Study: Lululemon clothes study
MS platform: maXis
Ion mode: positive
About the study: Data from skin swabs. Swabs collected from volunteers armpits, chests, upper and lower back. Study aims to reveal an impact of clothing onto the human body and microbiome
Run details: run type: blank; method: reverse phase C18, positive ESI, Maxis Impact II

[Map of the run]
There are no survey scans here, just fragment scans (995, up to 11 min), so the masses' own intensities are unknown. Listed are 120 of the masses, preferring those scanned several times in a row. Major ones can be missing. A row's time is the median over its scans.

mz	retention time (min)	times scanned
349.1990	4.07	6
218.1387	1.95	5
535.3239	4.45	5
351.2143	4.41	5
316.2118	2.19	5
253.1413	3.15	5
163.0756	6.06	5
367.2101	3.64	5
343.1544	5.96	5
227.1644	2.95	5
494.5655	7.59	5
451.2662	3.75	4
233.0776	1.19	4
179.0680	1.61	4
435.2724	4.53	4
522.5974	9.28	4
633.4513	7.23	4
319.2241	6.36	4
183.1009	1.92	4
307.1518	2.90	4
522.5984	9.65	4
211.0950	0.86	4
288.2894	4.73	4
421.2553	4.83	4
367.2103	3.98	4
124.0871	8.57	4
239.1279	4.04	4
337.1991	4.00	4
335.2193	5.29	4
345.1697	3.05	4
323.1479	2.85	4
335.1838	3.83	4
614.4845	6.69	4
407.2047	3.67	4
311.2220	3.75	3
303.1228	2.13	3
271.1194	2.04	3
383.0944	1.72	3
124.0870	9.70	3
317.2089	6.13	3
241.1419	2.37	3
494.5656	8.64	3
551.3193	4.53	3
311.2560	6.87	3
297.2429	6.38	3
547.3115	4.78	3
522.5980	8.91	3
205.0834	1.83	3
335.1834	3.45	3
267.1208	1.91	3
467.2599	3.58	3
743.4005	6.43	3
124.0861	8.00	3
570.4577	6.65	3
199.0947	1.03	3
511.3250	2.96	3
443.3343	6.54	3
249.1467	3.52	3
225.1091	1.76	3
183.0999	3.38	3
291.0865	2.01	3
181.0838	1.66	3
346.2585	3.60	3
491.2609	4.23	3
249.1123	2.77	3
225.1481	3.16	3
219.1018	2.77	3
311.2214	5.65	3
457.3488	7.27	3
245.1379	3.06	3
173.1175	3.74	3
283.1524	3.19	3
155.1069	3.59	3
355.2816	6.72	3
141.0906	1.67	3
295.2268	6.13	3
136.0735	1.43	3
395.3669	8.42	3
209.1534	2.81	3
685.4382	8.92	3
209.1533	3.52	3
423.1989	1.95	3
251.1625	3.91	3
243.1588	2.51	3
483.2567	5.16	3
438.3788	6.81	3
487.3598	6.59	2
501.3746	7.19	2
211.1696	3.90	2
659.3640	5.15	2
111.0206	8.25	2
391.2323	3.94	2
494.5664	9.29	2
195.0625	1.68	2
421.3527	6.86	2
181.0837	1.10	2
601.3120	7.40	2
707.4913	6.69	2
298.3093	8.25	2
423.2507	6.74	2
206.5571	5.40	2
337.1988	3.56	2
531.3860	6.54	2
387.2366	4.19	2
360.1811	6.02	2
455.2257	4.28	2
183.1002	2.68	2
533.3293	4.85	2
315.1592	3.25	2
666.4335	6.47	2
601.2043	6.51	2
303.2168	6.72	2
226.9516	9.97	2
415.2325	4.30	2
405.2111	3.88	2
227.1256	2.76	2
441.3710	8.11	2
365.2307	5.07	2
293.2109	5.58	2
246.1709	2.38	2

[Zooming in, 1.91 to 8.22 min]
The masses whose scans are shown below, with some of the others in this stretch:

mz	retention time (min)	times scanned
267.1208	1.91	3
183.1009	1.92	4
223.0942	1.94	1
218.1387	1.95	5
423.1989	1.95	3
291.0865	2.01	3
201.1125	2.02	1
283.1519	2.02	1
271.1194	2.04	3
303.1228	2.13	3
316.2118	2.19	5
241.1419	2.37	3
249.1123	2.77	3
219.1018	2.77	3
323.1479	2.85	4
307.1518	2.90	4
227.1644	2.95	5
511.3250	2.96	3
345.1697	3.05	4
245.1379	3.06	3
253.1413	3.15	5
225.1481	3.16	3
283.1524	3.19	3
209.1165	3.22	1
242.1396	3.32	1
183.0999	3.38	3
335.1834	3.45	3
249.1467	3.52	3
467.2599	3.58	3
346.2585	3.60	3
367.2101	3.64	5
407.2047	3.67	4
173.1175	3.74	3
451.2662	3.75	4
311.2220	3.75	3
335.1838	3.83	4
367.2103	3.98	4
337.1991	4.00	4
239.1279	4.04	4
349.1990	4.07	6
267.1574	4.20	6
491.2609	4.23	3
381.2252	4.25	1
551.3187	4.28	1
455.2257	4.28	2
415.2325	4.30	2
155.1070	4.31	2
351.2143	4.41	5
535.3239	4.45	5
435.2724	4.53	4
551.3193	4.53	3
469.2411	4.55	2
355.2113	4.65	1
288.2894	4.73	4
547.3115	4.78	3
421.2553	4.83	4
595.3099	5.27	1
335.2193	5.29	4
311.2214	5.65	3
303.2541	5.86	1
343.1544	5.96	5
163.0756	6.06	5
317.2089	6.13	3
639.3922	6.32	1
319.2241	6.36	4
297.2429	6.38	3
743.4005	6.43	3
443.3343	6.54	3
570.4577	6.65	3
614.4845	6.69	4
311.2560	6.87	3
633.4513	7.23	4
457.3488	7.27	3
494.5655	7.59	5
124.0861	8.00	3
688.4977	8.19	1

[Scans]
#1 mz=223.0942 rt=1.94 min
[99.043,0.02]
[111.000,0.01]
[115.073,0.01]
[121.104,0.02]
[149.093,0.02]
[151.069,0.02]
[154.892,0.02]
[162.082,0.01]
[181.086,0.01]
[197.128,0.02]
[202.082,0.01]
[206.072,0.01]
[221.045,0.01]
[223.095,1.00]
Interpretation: Ion formula probably C10H16NaO4+. A better scan would help confirm this.

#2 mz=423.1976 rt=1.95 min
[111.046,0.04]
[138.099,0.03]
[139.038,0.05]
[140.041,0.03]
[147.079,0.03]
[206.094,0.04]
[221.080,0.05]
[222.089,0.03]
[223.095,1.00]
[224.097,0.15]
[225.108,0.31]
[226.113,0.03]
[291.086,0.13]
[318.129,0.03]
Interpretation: Ion formula probably C20H32NaO8+. Estimated probability 0.86.
Assigned peaks:
  225.108: C10H18NaO4+
  291.086: C13H16NaO6+

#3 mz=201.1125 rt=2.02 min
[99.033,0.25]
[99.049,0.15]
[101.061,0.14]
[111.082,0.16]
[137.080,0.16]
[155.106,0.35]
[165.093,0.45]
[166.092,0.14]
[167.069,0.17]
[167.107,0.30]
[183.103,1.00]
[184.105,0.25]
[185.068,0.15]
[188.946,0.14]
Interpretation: Ion formula probably C10H17O4+. Estimated probability 0.89.
Assigned peaks:
  101.061: C5H9O2+
  111.082: C7H11O+ loss of C3H6O3
  137.080: C5H13O4+ loss of C5H4
  155.106: C9H15O2+ loss of CH2O2
  167.069: C9H11O3+
  183.103: C10H15O3+ loss of H2O

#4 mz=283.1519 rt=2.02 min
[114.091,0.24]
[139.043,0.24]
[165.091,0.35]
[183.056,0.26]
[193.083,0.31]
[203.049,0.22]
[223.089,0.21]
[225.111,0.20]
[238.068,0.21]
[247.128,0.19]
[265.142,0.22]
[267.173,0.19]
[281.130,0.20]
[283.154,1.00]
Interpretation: Ion formula probably C15H23O5+. A better scan would help confirm this. Some main peaks are unassigned, so the spectrum may be mixed.

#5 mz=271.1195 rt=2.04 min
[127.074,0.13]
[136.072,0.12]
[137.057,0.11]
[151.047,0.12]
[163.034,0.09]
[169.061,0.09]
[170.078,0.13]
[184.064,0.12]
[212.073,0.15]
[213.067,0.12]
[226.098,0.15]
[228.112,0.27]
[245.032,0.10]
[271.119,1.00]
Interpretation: Mass differences fit HNCO to 228.112, CH3NO to 226.098. Ranked ion formulas (unconfirmed): C14H15N4O2+ 0.23. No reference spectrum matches.

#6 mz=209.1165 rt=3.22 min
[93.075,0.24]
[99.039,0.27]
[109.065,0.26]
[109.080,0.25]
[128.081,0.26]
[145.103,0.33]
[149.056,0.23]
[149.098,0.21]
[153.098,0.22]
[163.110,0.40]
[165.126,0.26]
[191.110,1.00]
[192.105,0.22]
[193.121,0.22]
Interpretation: Mass differences fit CO2 to 165.126, CH2O2 to 163.110. Formula: undetermined. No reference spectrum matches.

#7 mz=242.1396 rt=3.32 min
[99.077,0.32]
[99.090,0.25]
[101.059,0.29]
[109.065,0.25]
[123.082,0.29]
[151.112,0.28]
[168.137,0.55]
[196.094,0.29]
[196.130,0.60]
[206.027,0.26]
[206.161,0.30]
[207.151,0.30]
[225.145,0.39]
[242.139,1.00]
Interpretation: Ion formula probably C12H20NO4+. A better scan would help confirm this. Some main peaks are unassigned, so the spectrum may be mixed.

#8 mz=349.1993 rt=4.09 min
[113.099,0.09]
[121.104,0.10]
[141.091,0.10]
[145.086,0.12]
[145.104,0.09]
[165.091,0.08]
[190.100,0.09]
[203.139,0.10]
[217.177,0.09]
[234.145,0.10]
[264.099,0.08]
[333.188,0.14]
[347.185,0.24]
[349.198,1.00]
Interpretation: Ion formula probably C20H29O5+. A better scan would help confirm this.

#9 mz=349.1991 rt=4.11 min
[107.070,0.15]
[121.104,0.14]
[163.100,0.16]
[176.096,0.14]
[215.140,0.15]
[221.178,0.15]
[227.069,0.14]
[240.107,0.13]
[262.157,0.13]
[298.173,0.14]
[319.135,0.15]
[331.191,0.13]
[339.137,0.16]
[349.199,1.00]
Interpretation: Ion formula probably C20H29O5+. A better scan would help confirm this. Some main peaks are unassigned, so the spectrum may be mixed.

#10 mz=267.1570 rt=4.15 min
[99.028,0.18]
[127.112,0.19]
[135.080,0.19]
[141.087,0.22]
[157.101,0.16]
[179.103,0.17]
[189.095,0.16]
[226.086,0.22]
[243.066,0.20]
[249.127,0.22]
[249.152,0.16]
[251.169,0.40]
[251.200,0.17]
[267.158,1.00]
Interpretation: Ion formula probably C15H23O4+. A better scan would help confirm this. Some main peaks are unassigned, so the spectrum may be mixed.

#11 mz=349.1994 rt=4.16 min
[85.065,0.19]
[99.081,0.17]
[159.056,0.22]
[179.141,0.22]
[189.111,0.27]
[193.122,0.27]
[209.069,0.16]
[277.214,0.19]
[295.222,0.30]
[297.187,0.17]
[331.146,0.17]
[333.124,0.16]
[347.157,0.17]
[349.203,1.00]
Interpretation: Ion formula probably C20H29O5+. A better scan would help confirm this.

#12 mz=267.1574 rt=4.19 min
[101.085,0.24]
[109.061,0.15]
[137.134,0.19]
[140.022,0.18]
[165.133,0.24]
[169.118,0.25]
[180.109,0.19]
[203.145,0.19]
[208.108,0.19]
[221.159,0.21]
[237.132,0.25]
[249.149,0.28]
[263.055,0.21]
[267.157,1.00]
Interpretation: Ion formula probably C15H23O4+. A better scan would help confirm this. Some main peaks are unassigned, so the spectrum may be mixed.

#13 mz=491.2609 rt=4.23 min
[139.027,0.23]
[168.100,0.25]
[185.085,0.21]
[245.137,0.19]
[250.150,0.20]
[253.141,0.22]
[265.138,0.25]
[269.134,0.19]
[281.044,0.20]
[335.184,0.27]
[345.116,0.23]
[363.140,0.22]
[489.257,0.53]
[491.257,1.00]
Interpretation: Ion formula probably C22H39N2O10+. This ion alone may not settle the call. Estimated probability 0.58.
Assigned peaks:
  245.137: C12H21O5+
  265.138: C10H21N2O6+
  345.116: C15H21O9+
  491.257: C22H39N2O10+ precursor

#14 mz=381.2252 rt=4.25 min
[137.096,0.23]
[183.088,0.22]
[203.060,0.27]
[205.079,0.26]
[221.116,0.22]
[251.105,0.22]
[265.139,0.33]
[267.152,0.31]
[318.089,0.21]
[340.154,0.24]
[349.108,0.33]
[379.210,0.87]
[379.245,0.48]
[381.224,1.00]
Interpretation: Formula: undetermined. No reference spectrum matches.

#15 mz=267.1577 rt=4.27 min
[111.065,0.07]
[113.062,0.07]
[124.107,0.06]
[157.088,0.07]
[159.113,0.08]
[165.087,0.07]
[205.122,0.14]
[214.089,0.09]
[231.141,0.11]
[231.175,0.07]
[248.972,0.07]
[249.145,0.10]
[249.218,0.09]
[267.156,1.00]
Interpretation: Ion formula probably C15H23O4+. A better scan would help confirm this.

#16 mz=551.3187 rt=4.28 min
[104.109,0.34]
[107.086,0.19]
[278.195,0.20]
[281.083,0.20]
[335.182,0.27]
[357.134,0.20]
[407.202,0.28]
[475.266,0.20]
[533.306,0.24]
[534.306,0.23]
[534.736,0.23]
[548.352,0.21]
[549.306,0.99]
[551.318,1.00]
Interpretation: Mass differences fit H2O to 533.306. Fragments with one fitting formula: 107.086 C8H11+, 104.109 C5H14NO+. Possible markers: 104.109 (choline). Ranked ion formulas (unconfirmed): C25H47N2O11+ 0.14. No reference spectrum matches.

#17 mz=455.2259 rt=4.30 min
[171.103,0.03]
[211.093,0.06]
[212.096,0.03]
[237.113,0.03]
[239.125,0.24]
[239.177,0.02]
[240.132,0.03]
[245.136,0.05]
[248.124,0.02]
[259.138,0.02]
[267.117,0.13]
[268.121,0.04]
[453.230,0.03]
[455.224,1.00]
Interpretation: Ion formula probably C21H36NaO9+.
Assigned peaks:
  171.103: C9H15O3+
  211.093: C9H16NaO4+
  267.117: C12H20NaO5+
  455.224: C21H36NaO9+ precursor

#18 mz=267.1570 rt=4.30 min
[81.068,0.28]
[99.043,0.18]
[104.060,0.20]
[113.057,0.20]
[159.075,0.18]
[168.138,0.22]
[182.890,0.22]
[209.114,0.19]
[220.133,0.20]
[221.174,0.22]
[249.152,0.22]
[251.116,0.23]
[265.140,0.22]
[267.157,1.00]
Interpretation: Ion formula probably C15H23O4+. A better scan would help confirm this. Some main peaks are unassigned, so the spectrum may be mixed.

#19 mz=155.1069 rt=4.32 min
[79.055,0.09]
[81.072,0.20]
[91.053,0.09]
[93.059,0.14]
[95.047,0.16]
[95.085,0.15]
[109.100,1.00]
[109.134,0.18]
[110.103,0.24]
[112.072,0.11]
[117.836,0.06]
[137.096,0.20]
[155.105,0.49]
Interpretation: Ion C9H15O2+, likely [M+H]+ of C9H14O2; structure open. A better scan would help confirm this. Estimated probability 0.91.
Assigned peaks:
  79.055: C6H7+ loss of C3H8O2
  91.053: C7H7+
  95.085: C7H11+ loss of C2H4O2
  109.100: C8H13+ loss of CH2O2
  137.096: C9H13O+ loss of H2O
  155.105: C9H15O2+ precursor
Chance of each structure for C9H14O2 [M+H]+:
  4-methyl-2-propan-2-yl-2,3-dihydropyran-6-one, CC1=CC(=O)OC(C(C)C)C1 (0.34)
  2-nonen-4-olide, CCCCCC1C=CC(=O)O1 (0.14)
  2-butan-2-yl-2,3-dihydropyran-6-one, CCC(C)C1CC=CC(=O)O1 (0.03)
  2-butyl-3-methyl-2H-furan-5-one, CCCCC1OC(=O)C=C1C (0.03)
  2-(3-methylcyclohexen-1-yl)acetic acid, CC1C=C(CC(=O)O)CCC1 (0.03)
  none of these (0.43)

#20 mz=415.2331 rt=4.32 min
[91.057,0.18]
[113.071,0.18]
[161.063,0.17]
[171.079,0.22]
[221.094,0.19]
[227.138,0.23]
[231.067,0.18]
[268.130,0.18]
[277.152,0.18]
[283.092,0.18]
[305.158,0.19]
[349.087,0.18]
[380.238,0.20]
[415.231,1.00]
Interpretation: Ion formula C21H35O8+; adduct and structure open. A better scan would help confirm this. Some main peaks are unassigned, so the spectrum may be mixed.

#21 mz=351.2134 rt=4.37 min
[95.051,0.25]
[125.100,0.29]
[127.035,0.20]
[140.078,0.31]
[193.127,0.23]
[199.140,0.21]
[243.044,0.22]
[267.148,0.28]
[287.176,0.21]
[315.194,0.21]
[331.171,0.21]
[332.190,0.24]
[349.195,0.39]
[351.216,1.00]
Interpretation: Ion formula probably C20H31O5+. A better scan would help confirm this. Some main peaks are unassigned, so the spectrum may be mixed.

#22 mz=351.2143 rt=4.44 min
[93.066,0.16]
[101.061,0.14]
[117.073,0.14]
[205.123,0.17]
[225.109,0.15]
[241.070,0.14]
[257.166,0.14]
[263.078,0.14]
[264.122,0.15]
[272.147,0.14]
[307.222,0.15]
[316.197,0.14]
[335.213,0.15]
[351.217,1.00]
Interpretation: Ion formula probably C20H31O5+. A better scan would help confirm this. Some main peaks are unassigned, so the spectrum may be mixed.

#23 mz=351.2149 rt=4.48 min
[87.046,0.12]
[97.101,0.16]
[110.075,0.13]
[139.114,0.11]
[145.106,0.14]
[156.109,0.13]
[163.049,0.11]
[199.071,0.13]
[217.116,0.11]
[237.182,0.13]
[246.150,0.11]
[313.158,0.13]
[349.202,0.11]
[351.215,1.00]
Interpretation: Ion formula probably C20H31O5+. A better scan would help confirm this.

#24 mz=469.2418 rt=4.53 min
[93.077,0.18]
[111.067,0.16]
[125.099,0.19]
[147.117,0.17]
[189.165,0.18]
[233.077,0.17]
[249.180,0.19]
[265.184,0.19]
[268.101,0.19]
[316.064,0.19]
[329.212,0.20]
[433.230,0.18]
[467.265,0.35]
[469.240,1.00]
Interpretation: Ion formula probably C22H38NaO9+. This ion alone may not settle the call.

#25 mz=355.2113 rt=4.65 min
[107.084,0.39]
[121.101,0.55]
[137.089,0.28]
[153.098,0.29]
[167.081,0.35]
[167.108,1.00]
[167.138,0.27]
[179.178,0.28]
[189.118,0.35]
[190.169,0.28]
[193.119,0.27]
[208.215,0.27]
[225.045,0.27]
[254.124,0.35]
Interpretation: Mass differences fit C6H8O6 to 179.178. Formula: undetermined. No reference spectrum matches.

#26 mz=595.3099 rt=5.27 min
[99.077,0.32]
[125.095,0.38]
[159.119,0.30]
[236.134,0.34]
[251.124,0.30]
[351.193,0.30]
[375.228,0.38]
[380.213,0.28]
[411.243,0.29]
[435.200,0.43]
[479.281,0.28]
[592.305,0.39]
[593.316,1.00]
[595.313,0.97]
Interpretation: Formula: undetermined. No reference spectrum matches.

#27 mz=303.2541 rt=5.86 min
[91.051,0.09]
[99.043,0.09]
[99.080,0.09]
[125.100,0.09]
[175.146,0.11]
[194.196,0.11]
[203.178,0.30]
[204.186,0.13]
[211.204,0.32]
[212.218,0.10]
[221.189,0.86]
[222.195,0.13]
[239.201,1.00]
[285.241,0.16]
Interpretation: Ion formula probably C17H35O4+. Estimated probability 0.60.
Assigned peaks:
  99.043: C5H7O2+
  99.080: C6H11O+
  203.178: C15H23+
  211.204: C14H27O+ loss of C3H8O3
  221.189: C15H25O+
  239.201: C15H27O2+
  285.241: C17H33O3+ loss of H2O

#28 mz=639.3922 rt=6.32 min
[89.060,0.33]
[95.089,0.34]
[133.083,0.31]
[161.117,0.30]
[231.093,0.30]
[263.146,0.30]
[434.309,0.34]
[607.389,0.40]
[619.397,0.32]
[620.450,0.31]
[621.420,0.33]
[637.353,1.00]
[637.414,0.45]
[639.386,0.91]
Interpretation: Fragments with one fitting formula: 89.060 C4H9O2+. Possible markers: 89.060 (polyethylene glycol unit). Formula: undetermined. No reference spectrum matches.

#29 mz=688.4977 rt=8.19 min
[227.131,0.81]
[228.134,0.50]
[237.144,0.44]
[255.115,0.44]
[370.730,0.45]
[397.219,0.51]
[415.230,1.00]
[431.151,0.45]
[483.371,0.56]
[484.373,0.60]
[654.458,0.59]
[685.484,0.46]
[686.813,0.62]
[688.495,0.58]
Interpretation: Ion formula probably C37H70NO10+. A better scan would help confirm this. Estimated probability 0.90.
Assigned peaks:
  255.115: C20H15+
  415.230: C21H35O8+
  483.371: C28H51O6+
  654.458: C36H64NO9+
  688.495: C37H70NO10+ precursor

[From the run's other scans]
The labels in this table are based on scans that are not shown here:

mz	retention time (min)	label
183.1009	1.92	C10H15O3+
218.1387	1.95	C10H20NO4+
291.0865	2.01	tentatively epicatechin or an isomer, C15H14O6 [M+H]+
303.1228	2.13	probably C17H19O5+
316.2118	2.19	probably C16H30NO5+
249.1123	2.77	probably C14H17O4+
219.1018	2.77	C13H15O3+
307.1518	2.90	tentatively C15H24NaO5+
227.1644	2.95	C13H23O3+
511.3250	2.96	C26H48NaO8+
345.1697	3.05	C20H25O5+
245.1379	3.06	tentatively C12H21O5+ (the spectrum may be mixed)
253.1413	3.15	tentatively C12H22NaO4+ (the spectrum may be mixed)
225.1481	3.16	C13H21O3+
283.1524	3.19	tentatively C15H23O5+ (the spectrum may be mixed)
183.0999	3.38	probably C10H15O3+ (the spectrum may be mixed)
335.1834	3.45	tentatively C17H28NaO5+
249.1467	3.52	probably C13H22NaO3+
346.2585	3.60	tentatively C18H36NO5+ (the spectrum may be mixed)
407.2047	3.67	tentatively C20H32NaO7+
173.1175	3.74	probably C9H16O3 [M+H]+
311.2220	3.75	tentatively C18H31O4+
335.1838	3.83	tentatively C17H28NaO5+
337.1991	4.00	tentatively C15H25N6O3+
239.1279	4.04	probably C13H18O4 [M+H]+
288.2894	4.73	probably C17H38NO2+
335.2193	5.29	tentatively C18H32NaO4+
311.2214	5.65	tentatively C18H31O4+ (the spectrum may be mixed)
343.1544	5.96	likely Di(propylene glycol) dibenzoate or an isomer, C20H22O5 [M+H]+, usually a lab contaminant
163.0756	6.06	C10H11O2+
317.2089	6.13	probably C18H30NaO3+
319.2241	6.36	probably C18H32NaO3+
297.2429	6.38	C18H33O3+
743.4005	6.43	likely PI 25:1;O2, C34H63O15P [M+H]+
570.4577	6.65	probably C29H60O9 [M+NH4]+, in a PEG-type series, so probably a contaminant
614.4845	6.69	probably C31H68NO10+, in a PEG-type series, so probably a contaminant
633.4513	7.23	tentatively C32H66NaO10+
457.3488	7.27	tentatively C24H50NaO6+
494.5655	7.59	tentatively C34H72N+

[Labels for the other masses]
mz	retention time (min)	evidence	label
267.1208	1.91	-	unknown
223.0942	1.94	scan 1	tentatively C10H16NaO4+
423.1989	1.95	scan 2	tentatively C20H32NaO8+
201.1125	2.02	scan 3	tentatively C10H17O4+
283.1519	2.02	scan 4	tentatively C15H23O5+ (the spectrum may be mixed)
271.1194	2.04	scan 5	unknown
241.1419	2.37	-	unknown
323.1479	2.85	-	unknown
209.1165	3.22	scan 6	unknown
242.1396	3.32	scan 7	tentatively C12H20NO4+ (the spectrum may be mixed)
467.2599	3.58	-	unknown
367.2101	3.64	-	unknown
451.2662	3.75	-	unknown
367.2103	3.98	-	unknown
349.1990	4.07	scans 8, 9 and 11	tentatively C20H29O5+
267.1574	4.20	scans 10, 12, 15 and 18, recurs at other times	tentatively C15H23O4+ (the spectrum may be mixed) (perhaps background, or a peak's tail)
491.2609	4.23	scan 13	tentatively C22H39N2O10+
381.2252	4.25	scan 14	unknown
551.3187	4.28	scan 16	unknown
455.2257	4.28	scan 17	tentatively C21H36NaO9+
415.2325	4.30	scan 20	probably C21H35O8+ (the spectrum may be mixed)
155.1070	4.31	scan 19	probably C9H14O2 [M+H]+
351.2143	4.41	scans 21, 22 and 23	tentatively C20H31O5+ (the spectrum may be mixed)
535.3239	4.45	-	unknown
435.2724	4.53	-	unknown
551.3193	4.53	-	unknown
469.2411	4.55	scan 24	tentatively C22H38NaO9+
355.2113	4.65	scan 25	unknown
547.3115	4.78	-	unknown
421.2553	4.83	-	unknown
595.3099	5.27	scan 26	unknown
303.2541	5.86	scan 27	tentatively C17H35O4+
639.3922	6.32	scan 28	unknown
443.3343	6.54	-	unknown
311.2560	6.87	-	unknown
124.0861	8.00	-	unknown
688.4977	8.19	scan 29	tentatively C37H70NO10+